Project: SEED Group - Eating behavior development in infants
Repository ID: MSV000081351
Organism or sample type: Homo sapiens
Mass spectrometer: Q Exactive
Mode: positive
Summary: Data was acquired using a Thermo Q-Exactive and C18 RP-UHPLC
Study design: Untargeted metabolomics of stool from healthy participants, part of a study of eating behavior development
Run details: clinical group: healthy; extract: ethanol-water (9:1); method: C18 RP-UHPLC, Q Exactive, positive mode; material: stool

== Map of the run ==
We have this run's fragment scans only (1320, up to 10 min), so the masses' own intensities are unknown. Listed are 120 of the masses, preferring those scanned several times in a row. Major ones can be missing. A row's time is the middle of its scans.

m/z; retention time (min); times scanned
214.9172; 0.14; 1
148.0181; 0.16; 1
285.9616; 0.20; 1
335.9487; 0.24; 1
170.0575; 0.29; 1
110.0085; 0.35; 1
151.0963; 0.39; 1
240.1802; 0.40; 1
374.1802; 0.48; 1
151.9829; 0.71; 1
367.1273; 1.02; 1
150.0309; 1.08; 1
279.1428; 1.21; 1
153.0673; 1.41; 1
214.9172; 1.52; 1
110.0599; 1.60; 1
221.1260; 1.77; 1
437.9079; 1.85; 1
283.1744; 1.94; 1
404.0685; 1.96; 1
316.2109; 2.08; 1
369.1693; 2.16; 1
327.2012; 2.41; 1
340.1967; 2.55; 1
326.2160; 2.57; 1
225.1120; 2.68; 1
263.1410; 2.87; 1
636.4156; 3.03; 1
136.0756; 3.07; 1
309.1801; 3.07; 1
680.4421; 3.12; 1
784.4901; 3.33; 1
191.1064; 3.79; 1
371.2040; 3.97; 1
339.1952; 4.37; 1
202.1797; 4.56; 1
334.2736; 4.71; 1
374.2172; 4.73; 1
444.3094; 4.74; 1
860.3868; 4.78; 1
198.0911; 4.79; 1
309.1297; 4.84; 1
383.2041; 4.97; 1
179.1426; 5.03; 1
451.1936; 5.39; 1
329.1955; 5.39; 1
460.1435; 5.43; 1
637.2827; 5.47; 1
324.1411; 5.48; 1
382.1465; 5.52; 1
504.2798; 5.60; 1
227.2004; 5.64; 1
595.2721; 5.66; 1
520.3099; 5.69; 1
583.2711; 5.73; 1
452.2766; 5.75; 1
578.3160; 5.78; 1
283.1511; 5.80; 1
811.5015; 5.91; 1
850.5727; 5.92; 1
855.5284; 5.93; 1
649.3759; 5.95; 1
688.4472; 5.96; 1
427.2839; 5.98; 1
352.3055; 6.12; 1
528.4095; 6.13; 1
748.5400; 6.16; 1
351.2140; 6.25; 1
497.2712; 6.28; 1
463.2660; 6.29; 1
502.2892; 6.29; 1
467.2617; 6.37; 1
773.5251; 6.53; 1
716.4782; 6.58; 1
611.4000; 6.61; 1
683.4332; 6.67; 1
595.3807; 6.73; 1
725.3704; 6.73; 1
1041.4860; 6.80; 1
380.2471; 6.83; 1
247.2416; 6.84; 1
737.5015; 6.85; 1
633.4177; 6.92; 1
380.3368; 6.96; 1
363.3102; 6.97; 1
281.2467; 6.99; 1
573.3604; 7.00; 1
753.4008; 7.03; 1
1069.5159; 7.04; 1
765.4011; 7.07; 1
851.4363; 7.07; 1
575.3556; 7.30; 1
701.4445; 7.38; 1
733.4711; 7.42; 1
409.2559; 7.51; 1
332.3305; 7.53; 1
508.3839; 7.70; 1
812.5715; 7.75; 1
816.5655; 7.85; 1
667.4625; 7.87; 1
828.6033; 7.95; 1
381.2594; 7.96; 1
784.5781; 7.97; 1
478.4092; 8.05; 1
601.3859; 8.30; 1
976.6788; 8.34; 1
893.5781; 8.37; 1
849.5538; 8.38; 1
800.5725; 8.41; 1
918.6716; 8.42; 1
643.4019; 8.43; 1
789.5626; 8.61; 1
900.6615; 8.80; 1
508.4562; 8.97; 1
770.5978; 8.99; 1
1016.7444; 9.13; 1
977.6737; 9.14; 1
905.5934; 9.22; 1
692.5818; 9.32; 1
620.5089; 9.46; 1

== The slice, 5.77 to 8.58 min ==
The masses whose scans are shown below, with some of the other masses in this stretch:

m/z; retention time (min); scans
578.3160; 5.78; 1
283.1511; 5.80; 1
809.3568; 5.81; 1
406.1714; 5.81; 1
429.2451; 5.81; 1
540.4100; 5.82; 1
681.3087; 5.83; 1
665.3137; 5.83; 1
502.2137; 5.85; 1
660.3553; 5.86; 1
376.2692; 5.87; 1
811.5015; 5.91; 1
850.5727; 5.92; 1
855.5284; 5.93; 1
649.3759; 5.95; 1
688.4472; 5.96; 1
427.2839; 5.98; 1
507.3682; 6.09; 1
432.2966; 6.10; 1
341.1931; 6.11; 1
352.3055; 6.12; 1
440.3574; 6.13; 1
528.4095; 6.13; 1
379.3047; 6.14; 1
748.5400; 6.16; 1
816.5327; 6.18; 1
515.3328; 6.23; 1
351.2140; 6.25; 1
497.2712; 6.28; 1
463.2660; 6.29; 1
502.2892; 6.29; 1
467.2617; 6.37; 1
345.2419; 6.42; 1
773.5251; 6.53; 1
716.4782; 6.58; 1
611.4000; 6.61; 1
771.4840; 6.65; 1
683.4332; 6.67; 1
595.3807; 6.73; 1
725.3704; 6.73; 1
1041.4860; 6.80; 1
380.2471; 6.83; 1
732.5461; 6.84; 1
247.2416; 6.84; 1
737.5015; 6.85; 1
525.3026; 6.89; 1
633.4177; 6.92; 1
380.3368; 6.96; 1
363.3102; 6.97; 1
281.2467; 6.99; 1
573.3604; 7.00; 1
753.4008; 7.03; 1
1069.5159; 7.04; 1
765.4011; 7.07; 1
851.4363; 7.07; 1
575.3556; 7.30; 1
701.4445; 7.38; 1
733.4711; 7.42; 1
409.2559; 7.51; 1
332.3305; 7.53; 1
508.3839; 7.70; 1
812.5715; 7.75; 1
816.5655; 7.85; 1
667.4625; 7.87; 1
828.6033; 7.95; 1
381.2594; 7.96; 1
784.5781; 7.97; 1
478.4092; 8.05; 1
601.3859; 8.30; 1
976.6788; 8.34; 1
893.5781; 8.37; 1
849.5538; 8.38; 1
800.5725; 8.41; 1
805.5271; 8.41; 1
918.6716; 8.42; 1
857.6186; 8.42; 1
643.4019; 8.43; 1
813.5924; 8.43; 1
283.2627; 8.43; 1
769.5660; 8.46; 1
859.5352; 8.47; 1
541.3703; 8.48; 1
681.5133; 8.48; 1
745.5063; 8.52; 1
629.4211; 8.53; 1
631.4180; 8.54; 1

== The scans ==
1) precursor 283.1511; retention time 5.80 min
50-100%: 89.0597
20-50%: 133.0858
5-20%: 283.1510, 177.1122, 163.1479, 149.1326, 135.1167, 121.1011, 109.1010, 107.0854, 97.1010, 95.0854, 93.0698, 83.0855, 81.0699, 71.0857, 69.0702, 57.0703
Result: Tentative composition C13H24NaO5+. This scan alone may not settle the call.
Peak formulas, by exact mass:
  283.1510 C13H24NaO5+ (precursor)
  177.1122 C8H17O4+
  163.1479 C12H19+
  149.1326 C11H17+
  135.1167 C10H15+
  121.1011 C9H13+
  109.1010 C8H13+
  107.0854 C8H11+
  97.1010 C7H13+
  95.0854 C7H11+
  93.0698 C7H9+
  89.0597 C4H9O2+
  83.0855 C6H11+
  81.0699 C6H9+
  71.0857 C5H11+
  69.0702 C5H9+
  57.0703 C4H9+

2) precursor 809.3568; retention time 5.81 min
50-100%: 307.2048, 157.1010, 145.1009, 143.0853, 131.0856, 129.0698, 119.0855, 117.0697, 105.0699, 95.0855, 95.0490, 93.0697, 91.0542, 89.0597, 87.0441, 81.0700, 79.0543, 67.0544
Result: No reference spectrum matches. No formula scored well. Fragments with one fitting formula: 157.1010 C12H13+, 145.1009 C11H13+, 143.0853 C11H11+, 131.0856 C10H11+, 129.0698 C10H9+, 119.0855 C9H11+, 117.0697 C9H9+, 105.0699 C8H9+, 95.0855 C7H11+, 95.0490 C6H7O+, 93.0697 C7H9+, 91.0542 C7H7+, 89.0597 C4H9O2+, 87.0441 C4H7O2+, 81.0700 C6H9+, 79.0543 C6H7+, 67.0544 C5H7+.

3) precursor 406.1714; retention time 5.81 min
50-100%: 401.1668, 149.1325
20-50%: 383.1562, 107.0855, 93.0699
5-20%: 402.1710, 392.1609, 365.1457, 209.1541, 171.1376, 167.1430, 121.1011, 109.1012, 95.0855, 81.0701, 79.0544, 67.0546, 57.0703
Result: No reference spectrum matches. No formula scored well. Fragments with one fitting formula: 171.1376 C10H19O2+, 167.1430 C11H19O+, 149.1325 C11H17+, 121.1011 C9H13+, 109.1012 C8H13+, 107.0855 C8H11+, 95.0855 C7H11+, 93.0699 C7H9+, 81.0701 C6H9+, 79.0544 C6H7+, 67.0546 C5H7+, 57.0703 C4H9+.

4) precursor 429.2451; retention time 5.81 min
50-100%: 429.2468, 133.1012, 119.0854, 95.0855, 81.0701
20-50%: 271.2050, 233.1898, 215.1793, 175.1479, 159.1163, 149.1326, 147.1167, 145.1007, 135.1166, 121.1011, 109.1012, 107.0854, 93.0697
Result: C20H38NaO8+; most likely C20H38O8 as [M+Na]+. No structure assigned. This scan alone may not settle the call.
Peak formulas, by exact mass:
  429.2468 C20H38NaO8+ (precursor)
  271.2050 C19H27O+
  233.1898 C16H25O+
  215.1793 C16H23+
  175.1479 C13H19+
  159.1163 C12H15+
  149.1326 C11H17+
  147.1167 C11H15+
  145.1007 C11H13+
  135.1166 C10H15+
  121.1011 C9H13+
  119.0854 C9H11+
  109.1012 C8H13+
  107.0854 C8H11+
  95.0855 C7H11+
  93.0697 C7H9+
  81.0701 C6H9+
Candidates for C20H38O8 [M+Na]+, with the chance of each:
  0.45 CCCCCCCCCC(=O)OCCOCCOCCOCCOCC(=O)O
  0.55 not listed

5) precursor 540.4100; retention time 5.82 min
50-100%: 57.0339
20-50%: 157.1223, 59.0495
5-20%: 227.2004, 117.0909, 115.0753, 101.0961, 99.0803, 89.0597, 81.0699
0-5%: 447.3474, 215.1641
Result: C27H58NO9+; most likely C27H54O9 as [M+NH4]+. No structure assigned.
Peak formulas, by exact mass:
  227.2004 C14H27O2+
  215.1641 C12H23O3+
  157.1223 C9H17O2+
  117.0909 C6H13O2+
  115.0753 C6H11O2+
  101.0961 C6H13O+
  99.0803 C6H11O+
  89.0597 C4H9O2+
  81.0699 C6H9+
  59.0495 C3H7O+
  57.0339 C3H5O+
Candidates for C27H54O9 [M+NH4]+, with the chance of each:
  0.19 C=CCOCC(C)OCC(C)OCC(C)OCC(C)OCC(C)OCC(C)OCC(C)OCC(C)O (in silico)
  0.03 C=CCOC(C)COC(C)COC(C)COC(C)COC(C)COC(C)COC(C)COC(C)CO (in silico)
  0.78 not listed

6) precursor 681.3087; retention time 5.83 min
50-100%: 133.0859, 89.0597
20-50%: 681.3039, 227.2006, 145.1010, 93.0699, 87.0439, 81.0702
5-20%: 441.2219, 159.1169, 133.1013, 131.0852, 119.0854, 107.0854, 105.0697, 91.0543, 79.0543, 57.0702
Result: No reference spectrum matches. Candidate ion formulas, none certain: C34H49O14+, score 0.15; C32H50NaO14+, score 0.14. Fragments with one fitting formula: 159.1169 C12H15+, 145.1010 C11H13+, 131.0852 C10H11+, 119.0854 C9H11+, 107.0854 C8H11+, 105.0697 C8H9+, 93.0699 C7H9+, 91.0543 C7H7+, 89.0597 C4H9O2+, 87.0439 C4H7O2+, 81.0702 C6H9+, 79.0543 C6H7+, 57.0702 C4H9+.

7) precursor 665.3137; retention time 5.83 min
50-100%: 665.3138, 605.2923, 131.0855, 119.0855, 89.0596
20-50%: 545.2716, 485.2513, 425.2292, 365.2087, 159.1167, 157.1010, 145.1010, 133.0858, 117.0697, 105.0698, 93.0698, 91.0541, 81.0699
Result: C32H50NaO13+; most likely C32H50O13 as [M+Na]+. No structure assigned. Another ion of the same compound would help confirm this.
Peak formulas, by exact mass:
  665.3138 C32H50NaO13+ (precursor)
  605.2923 C30H46NaO11+ (loss of C2H4O2)
  485.2513 C26H38NaO7+
  425.2292 C24H34NaO5+
  365.2087 C22H30NaO3+
  159.1167 C12H15+
  157.1010 C12H13+
  145.1010 C11H13+
  131.0855 C10H11+
  119.0855 C9H11+
  117.0697 C9H9+
  105.0698 C8H9+
  93.0698 C7H9+
  91.0541 C7H7+
  89.0596 C4H9O2+
  81.0699 C6H9+

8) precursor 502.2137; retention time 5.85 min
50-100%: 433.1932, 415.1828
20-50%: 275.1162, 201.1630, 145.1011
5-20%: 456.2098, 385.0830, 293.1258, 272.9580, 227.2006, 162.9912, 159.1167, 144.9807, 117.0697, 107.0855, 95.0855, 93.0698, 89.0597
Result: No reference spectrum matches. No formula scored well. Precursor loses CH2O2 to 456.2098. Fragments with one fitting formula: 159.1167 C12H15+, 145.1011 C11H13+, 117.0697 C9H9+, 107.0855 C8H11+, 95.0855 C7H11+, 93.0698 C7H9+, 89.0597 C4H9O2+.

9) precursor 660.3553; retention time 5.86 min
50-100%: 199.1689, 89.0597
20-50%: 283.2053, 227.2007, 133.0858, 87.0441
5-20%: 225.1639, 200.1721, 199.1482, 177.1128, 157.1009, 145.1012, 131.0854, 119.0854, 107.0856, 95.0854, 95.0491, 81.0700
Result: C32H54NO13+; most likely C32H50O13 as [M+NH4]+. No structure assigned.
Peak formulas, by exact mass:
  283.2053 C20H27O+
  227.2007 C14H27O2+
  225.1639 C17H21+
  199.1689 C12H23O2+
  199.1482 C15H19+
  177.1128 C8H17O4+
  157.1009 C12H13+
  145.1012 C11H13+
  131.0854 C10H11+
  119.0854 C9H11+
  107.0856 C8H11+
  95.0854 C7H11+
  95.0491 C6H7O+
  89.0597 C4H9O2+
  87.0441 C4H7O2+
  81.0700 C6H9+

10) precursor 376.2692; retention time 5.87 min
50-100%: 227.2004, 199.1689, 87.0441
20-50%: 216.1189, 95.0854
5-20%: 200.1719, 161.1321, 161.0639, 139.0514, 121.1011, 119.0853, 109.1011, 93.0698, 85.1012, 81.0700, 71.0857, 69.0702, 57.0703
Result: Tentative composition C19H38NO6+.
Peak formulas, by exact mass:
  227.2004 C14H27O2+
  199.1689 C12H23O2+
  161.1321 C12H17+
  121.1011 C9H13+
  119.0853 C9H11+
  109.1011 C8H13+
  95.0854 C7H11+
  93.0698 C7H9+
  87.0441 C4H7O2+
  85.1012 C6H13+
  81.0700 C6H9+
  71.0857 C5H11+
  69.0702 C5H9+
  57.0703 C4H9+

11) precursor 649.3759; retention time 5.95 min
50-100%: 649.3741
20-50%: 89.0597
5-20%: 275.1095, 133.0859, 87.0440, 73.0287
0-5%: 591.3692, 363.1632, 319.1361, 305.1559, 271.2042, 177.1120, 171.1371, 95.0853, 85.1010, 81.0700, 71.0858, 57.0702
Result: C30H58NaO13+; most likely C30H58O13 as [M+Na]+. No structure assigned.
Peak formulas, by exact mass:
  649.3741 C30H58NaO13+ (precursor)
  591.3692 C28H56NaO11+ (loss of C2H2O2)
  319.1361 C12H24NaO8+
  305.1559 C12H26NaO7+
  275.1095 C10H20NaO7+
  177.1120 C8H17O4+
  171.1371 C10H19O2+
  95.0853 C7H11+
  89.0597 C4H9O2+
  87.0440 C4H7O2+
  85.1010 C6H13+
  81.0700 C6H9+
  73.0287 C3H5O2+
  71.0858 C5H11+
  57.0702 C4H9+
Candidates for C30H58O13 [M+Na]+, with the chance of each:
  0.49 CCCCCCCCCC(=O)OCCOCCOCCOCCOCCOCCOCCOCCOCCOCC(=O)O
  0.51 not listed

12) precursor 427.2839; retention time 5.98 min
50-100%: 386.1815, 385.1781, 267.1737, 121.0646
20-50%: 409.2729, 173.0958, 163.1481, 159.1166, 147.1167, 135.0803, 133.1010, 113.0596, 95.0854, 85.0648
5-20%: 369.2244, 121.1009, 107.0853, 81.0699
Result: C27H39O4+; most likely C27H38O4 as [M+H]+. No structure assigned. Class: Steroids and steroid derivatives.
Peak formulas, by exact mass:
  409.2729 C27H37O3+ (loss of H2O)
  267.1737 C19H23O+
  173.0958 C12H13O+
  163.1481 C12H19+
  159.1166 C12H15+
  147.1167 C11H15+
  135.0803 C9H11O+
  121.1009 C9H13+
  121.0646 C8H9O+
  113.0596 C6H9O2+
  107.0853 C8H11+
  95.0854 C7H11+
  85.0648 C5H9O+
  81.0699 C6H9+

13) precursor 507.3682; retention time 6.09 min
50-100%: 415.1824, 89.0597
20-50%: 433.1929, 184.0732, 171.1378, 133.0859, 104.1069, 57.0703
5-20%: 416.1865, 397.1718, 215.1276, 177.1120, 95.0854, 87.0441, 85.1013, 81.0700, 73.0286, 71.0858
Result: Tentative composition C30H51O6+. This scan alone may not settle the call.
Peak formulas, by exact mass:
  215.1276 C11H19O4+
  171.1378 C10H19O2+
  95.0854 C7H11+
  87.0441 C4H7O2+
  85.1013 C6H13+
  81.0700 C6H9+
  73.0286 C3H5O2+
  71.0858 C5H11+
  57.0703 C4H9+
Candidates for C30H50O6 [M+H]+, with the chance of each:
  0.06 CCC=CC(C)C1OC(=O)C=CC=CCC(O)CC(O)C=CC(C)C(O)C(C)CCCCC(O)C1C
  0.05 Levantilide B, CCC(=O)CCCC1OC(=O)C=CC=CCC(O)CC(O)C(C)C(O)C(C)CC(C)=CC(C)CC1C
  0.89 not listed

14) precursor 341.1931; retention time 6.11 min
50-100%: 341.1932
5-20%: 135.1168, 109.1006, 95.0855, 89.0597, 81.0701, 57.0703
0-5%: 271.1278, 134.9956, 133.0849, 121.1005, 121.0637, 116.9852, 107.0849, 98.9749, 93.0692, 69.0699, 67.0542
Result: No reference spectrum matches. No formula scored well. Fragments with one fitting formula: 135.1168 C10H15+, 121.1005 C9H13+, 109.1006 C8H13+, 107.0849 C8H11+, 95.0855 C7H11+, 93.0692 C7H9+, 89.0597 C4H9O2+, 81.0701 C6H9+, 69.0699 C5H9+, 67.0542 C5H7+, 57.0703 C4H9+.

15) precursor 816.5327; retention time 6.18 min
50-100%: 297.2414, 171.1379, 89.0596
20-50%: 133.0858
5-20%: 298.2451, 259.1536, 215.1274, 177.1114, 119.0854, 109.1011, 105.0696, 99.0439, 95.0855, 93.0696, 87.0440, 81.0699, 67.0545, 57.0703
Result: C39H78NO16+; most likely C39H74O16 as [M+NH4]+. No structure assigned.
Peak formulas, by exact mass:
  297.2414 C18H33O3+
  259.1536 C13H23O5+
  215.1274 C11H19O4+
  177.1114 C8H17O4+
  171.1379 C10H19O2+
  119.0854 C9H11+
  109.1011 C8H13+
  105.0696 C8H9+
  99.0439 C5H7O2+
  95.0855 C7H11+
  93.0696 C7H9+
  89.0596 C4H9O2+
  87.0440 C4H7O2+
  81.0699 C6H9+
  67.0545 C5H7+
  57.0703 C4H9+

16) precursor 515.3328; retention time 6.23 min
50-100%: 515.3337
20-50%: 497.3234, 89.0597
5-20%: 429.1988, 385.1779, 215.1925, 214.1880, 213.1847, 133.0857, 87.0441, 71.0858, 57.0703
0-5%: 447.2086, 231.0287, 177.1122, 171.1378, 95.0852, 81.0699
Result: C29H48NaO6+; most likely C29H48O6 as [M+Na]+. No structure assigned.
Peak formulas, by exact mass:
  515.3337 C29H48NaO6+ (precursor)
  497.3234 C29H46NaO5+ (loss of H2O)
  213.1847 C13H25O2+
  171.1378 C10H19O2+
  95.0852 C7H11+
  87.0441 C4H7O2+
  81.0699 C6H9+
  71.0858 C5H11+
  57.0703 C4H9+

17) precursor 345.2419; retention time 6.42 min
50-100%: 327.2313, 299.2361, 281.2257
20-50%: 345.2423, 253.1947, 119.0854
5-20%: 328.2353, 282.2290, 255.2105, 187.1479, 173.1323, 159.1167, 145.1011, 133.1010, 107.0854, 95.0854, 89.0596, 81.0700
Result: Composition C22H33O3+; not identified further.
Peak formulas, by exact mass:
  345.2423 C22H33O3+ (precursor)
  327.2313 C22H31O2+ (loss of H2O)
  299.2361 C21H31O+ (loss of CH2O2)
  281.2257 C21H29+ (loss of CH2O2 + H2O)
  255.2105 C19H27+ (loss of C3H6O3)
  253.1947 C19H25+ (loss of C3H8O3)
  187.1479 C14H19+
  173.1323 C13H17+
  159.1167 C12H15+
  145.1011 C11H13+
  119.0854 C9H11+
  107.0854 C8H11+
  95.0854 C7H11+
  81.0700 C6H9+

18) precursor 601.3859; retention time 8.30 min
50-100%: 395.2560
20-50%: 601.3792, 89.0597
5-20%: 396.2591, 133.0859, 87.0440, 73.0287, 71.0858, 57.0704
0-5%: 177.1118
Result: C37H54NaO5+; most likely C37H54O5 as [M+Na]+. No structure assigned. Another ion of the same compound would help confirm this.
Peak formulas, by exact mass:
  601.3792 C37H54NaO5+ (precursor)
  87.0440 C4H7O2+
  73.0287 C3H5O2+
  71.0858 C5H11+
  57.0704 C4H9+

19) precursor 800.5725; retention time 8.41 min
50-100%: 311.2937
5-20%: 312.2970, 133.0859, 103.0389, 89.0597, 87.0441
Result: [M+NH4]+ of C40H78O14; probably CCCCCCCCCCCCCCCCCC(=O)OCCOCCOCCOCCOCCOCCOCCOCCOCCOCCOCC(=O)O or a near isomer.
Peak formulas, by exact mass:
  311.2937 C20H39O2+
  103.0389 C4H7O3+
  89.0597 C4H9O2+
  87.0441 C4H7O2+

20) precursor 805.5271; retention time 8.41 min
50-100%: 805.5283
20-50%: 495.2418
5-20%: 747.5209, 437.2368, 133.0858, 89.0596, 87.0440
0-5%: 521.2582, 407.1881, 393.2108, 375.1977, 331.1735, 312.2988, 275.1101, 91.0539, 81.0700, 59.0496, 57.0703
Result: Comes out with scan 19, and together they fit one molecule, C40H78O14, as [M+NH4]+ there and [M+Na]+ here. The ion is then C40H78NaO14+.
Peak formulas, by exact mass:
  805.5283 C40H78NaO14+ (precursor)
  747.5209 C38H76NaO12+ (loss of C2H2O2)
  521.2582 C22H42NaO12+
  407.1881 C16H32NaO10+
  375.1977 C16H32NaO8+
  275.1101 C10H20NaO7+
  91.0539 C7H7+
  89.0596 C4H9O2+
  87.0440 C4H7O2+
  81.0700 C6H9+
  59.0496 C3H7O+
  57.0703 C4H9+
Candidates for C40H78O14 [M+Na]+, with the chance of each:
  0.48 CCCCCCCCCCCCCCCCCC(=O)OCCOCCOCCOCCOCCOCCOCCOCCOCCOCCOCC(=O)O
  0.52 not listed

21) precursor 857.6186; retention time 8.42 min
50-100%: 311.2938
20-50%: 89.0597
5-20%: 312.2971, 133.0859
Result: Tentative composition C44H89O15+.
Peak formulas, by exact mass:
  311.2938 C20H39O2+
  89.0597 C4H9O2+

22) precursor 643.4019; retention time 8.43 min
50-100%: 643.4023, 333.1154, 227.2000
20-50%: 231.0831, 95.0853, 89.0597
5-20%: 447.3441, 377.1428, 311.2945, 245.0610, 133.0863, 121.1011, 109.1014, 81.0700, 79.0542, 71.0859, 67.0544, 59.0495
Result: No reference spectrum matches. No formula scored well. Fragments with one fitting formula: 121.1011 C9H13+, 109.1014 C8H13+, 95.0853 C7H11+, 89.0597 C4H9O2+, 81.0700 C6H9+, 79.0542 C6H7+, 71.0859 C5H11+, 67.0544 C5H7+, 59.0495 C3H7O+.

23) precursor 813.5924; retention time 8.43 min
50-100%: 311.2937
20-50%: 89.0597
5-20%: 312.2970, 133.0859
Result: [M+H]+ of C42H84O14; a weak lead is CCCCCCCCCCCCCCCCCC(=O)OCCOCCOCCOCCOCCOCCOCCOCCOCCOCCOCCOCCO or something close to it.
Peak formulas, by exact mass:
  311.2937 C20H39O2+
  89.0597 C4H9O2+

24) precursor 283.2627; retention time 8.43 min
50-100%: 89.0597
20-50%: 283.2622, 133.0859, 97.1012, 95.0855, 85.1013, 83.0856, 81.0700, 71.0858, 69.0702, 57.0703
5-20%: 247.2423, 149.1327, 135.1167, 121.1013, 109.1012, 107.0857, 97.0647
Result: Tentatively the lipid FA 18:1 (C18H34O2, [M+H]+).
Peak formulas, by exact mass:
  283.2622 C18H35O2+ (precursor)
  247.2423 C18H31+ (loss of 2 H2O)
  149.1327 C11H17+
  135.1167 C10H15+
  121.1013 C9H13+
  109.1012 C8H13+
  107.0857 C8H11+
  97.1012 C7H13+
  97.0647 C6H9O+
  95.0855 C7H11+
  85.1013 C6H13+
  83.0856 C6H11+
  81.0700 C6H9+
  71.0858 C5H11+
  69.0702 C5H9+
  57.0703 C4H9+

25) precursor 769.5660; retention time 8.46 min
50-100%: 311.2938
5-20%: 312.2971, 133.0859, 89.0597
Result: [M+H]+ of C40H80O13; a weak lead is CCCCCCCCCCCCCCCCCC(=O)OCCOCCOCCOCCOCCOCCOCCOCCOCCOCCOCCO or something close to it.
Peak formulas, by exact mass:
  311.2938 C20H39O2+
  89.0597 C4H9O2+

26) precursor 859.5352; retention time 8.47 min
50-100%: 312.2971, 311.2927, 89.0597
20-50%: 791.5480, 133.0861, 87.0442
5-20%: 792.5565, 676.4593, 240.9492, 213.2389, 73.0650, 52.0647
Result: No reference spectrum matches. No formula scored well. Fragments with one fitting formula: 89.0597 C4H9O2+, 87.0442 C4H7O2+, 73.0650 C4H9O+.

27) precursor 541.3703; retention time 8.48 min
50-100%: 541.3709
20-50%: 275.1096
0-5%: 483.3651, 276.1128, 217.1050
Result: [M+Na]+ of C28H54O8; probably CCCCCCCCCCCCCCCCCC(=O)OCCOCCOCCOCCOCC(=O)O or a near isomer.
Peak formulas, by exact mass:
  541.3709 C28H54NaO8+ (precursor)
  483.3651 C26H52NaO6+ (loss of C2H2O2)
  275.1096 C10H20NaO7+
  217.1050 C8H18NaO5+

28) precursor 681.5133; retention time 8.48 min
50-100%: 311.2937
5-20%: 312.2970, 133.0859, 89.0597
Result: [M+H]+ of C36H72O11; a weak lead is CCCCCCCCCCCCCCCCCC(=O)OCCOCCOCCOCCOCCOCCOCCOCCOCCO or something close to it.
Peak formulas, by exact mass:
  311.2937 C20H39O2+
  89.0597 C4H9O2+

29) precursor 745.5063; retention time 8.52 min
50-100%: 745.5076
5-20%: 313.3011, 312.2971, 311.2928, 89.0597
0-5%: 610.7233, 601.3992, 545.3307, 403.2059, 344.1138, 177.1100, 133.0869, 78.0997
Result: Tentative composition C38H74NaO12+.

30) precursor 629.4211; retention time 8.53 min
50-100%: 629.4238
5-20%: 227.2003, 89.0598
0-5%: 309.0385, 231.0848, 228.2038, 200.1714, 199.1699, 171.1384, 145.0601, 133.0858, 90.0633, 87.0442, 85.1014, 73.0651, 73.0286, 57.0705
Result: [M+Na]+ of C32H62O10; a weak lead is CCCCCCCCCCCCCCCCCC(=O)OCCOCCOCCOCCOCCOCCOCC(=O)O or something close to it. This scan alone may not settle the call.
Peak formulas, by exact mass:
  629.4238 C32H62NaO10+ (precursor)
  227.2003 C14H27O2+
  199.1699 C12H23O2+
  171.1384 C10H19O2+
  89.0598 C4H9O2+
  87.0442 C4H7O2+
  85.1014 C6H13+
  73.0651 C4H9O+
  73.0286 C3H5O2+
  57.0705 C4H9+

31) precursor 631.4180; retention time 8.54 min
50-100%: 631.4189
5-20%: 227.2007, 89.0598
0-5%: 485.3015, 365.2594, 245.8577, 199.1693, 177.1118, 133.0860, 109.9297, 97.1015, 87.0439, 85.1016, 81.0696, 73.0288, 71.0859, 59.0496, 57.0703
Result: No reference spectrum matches. No formula scored well. Fragments with one fitting formula: 97.1015 C7H13+, 89.0598 C4H9O2+, 87.0439 C4H7O2+, 85.1016 C6H13+, 81.0696 C6H9+, 73.0288 C3H5O2+, 71.0859 C5H11+, 59.0496 C3H7O+, 57.0703 C4H9+.

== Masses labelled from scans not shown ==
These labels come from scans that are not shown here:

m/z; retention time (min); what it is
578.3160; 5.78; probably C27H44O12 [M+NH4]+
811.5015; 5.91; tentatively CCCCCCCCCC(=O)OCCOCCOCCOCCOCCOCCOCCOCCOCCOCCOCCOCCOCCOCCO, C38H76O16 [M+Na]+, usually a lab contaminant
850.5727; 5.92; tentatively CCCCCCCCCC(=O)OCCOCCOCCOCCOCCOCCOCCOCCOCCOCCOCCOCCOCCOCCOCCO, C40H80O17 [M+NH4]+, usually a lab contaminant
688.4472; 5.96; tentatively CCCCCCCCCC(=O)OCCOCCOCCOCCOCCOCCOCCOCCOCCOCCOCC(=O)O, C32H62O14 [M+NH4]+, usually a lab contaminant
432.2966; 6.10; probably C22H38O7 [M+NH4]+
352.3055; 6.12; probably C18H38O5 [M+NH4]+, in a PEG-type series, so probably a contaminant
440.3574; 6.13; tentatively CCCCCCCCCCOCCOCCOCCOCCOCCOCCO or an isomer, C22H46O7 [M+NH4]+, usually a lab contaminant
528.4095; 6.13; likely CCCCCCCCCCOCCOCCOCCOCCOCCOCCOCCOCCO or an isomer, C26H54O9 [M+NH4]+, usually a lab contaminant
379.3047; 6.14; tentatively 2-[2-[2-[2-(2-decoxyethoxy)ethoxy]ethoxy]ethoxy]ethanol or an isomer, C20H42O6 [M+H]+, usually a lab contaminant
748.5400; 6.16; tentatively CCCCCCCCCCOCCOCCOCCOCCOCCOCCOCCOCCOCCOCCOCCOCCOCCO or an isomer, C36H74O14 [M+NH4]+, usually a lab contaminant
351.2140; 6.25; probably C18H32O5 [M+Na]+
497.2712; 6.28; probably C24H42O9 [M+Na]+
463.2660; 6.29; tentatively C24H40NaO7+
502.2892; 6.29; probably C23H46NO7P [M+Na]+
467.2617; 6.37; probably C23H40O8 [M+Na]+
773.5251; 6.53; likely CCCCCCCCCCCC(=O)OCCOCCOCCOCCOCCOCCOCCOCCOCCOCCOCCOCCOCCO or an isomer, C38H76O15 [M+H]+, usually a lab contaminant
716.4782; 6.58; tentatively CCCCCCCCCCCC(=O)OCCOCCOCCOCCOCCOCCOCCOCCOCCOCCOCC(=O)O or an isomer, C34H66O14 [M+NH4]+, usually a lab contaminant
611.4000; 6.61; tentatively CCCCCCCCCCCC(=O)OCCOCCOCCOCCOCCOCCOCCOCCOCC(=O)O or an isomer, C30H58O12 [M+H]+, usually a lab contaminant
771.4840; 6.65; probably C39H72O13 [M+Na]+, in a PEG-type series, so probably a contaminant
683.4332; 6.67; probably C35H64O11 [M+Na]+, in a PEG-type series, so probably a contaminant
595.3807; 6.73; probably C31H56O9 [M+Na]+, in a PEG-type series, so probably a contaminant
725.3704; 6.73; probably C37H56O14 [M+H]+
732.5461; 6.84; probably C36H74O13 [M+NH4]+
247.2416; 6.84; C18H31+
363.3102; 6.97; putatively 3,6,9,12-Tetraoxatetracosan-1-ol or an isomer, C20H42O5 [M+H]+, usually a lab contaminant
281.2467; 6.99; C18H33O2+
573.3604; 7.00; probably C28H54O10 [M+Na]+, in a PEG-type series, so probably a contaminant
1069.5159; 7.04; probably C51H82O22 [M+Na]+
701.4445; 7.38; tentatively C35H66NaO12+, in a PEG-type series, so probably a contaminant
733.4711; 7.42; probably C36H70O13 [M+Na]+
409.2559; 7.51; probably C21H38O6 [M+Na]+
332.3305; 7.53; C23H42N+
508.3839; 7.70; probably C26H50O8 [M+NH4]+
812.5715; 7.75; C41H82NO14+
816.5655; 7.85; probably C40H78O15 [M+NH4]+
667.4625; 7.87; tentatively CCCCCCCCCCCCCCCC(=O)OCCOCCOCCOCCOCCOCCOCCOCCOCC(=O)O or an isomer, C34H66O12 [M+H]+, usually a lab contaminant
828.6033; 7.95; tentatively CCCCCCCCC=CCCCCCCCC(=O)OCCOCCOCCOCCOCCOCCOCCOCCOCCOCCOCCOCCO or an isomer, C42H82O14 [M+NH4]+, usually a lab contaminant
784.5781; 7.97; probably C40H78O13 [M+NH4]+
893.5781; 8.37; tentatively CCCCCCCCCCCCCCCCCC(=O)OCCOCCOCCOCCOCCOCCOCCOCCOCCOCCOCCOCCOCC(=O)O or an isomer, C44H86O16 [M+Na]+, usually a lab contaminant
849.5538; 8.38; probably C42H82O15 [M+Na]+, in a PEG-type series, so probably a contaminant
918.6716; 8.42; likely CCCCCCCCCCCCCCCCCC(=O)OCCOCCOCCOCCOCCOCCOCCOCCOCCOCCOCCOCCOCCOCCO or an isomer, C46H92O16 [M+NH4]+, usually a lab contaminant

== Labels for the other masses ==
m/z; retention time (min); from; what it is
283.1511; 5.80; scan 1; tentatively C13H24NaO5+
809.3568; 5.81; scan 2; unknown
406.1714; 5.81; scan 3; unknown
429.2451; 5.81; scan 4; probably C20H38O8 [M+Na]+
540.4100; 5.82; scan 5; probably C27H54O9 [M+NH4]+
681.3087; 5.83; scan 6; unknown
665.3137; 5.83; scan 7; probably C32H50O13 [M+Na]+
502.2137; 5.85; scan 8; unknown
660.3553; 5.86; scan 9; probably C32H50O13 [M+NH4]+
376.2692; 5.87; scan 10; tentatively C19H38NO6+
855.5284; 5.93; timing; probably [M+Na]+ of the molecule that gives 850.5727 (C40H80O17), usually a lab contaminant
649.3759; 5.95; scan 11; probably C30H58O13 [M+Na]+
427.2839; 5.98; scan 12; probably C27H38O4 [M+H]+
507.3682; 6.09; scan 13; tentatively C30H51O6+
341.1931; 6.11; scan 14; unknown
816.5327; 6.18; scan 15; probably C39H74O16 [M+NH4]+
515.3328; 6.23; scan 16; probably C29H48O6 [M+Na]+
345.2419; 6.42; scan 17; C22H33O3+
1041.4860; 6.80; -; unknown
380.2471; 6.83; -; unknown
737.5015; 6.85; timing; probably [M+Na]+ of the molecule that gives 732.5461 (C36H74O13)
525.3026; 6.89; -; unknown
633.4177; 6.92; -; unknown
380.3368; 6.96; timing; probably [M+NH4]+ of the molecule that gives 363.3102 (putatively 3,6,9,12-Tetraoxatetracosan-1-ol or an isomer), usually a lab contaminant
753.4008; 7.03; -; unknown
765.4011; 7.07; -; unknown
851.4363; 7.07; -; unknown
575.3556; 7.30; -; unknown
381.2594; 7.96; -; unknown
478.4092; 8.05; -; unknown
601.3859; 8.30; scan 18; probably C37H54O5 [M+Na]+
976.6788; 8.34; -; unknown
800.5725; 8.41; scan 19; likely CCCCCCCCCCCCCCCCCC(=O)OCCOCCOCCOCCOCCOCCOCCOCCOCCOCCOCC(=O)O or an isomer, C40H78O14 [M+NH4]+, usually a lab contaminant
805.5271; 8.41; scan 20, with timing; probably [M+Na]+ of the molecule that gives 800.5725 (C40H78O14), usually a lab contaminant
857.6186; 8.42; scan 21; tentatively C44H89O15+
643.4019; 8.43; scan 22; unknown
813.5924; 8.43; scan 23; tentatively CCCCCCCCCCCCCCCCCC(=O)OCCOCCOCCOCCOCCOCCOCCOCCOCCOCCOCCOCCO or an isomer, C42H84O14 [M+H]+, usually a lab contaminant
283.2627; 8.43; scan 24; tentatively FA 18:1, C18H34O2 [M+H]+
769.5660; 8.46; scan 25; tentatively CCCCCCCCCCCCCCCCCC(=O)OCCOCCOCCOCCOCCOCCOCCOCCOCCOCCOCCO or an isomer, C40H80O13 [M+H]+, usually a lab contaminant
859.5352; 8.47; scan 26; unknown
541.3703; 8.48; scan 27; likely CCCCCCCCCCCCCCCCCC(=O)OCCOCCOCCOCCOCC(=O)O or an isomer, C28H54O8 [M+Na]+, usually a lab contaminant
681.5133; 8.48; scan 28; tentatively CCCCCCCCCCCCCCCCCC(=O)OCCOCCOCCOCCOCCOCCOCCOCCOCCO or an isomer, C36H72O11 [M+H]+, usually a lab contaminant
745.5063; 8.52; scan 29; tentatively C38H74NaO12+
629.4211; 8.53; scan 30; tentatively CCCCCCCCCCCCCCCCCC(=O)OCCOCCOCCOCCOCCOCCOCC(=O)O or an isomer, C32H62O10 [M+Na]+, usually a lab contaminant
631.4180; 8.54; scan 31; unknown

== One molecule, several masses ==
- At 5.92 min, 2 masses probably come from one molecule, tentatively CCCCCCCCCC(=O)OCCOCCOCCOCCOCCOCCOCCOCCOCCOCCOCCOCCOCCOCCOCCO (C40H80O17), usually a lab contaminant: 850.5727 [M+NH4]+ and 855.5284 [M+Na]+.
- At 6.84 min, 2 masses probably come from one molecule, C36H74O13: 732.5461 [M+NH4]+ and 737.5015 [M+Na]+.
- At 6.97 min, 2 masses probably come from one molecule, putatively 3,6,9,12-Tetraoxatetracosan-1-ol or an isomer (C20H42O5), usually a lab contaminant: 363.3102 [M+H]+ and 380.3368 [M+NH4]+.
- At 8.41 min, 2 masses probably come from one molecule, likely CCCCCCCCCCCCCCCCCC(=O)OCCOCCOCCOCCOCCOCCOCCOCCOCCOCCOCC(=O)O or an isomer (C40H78O14), usually a lab contaminant: 800.5725 [M+NH4]+ and 805.5271 [M+Na]+.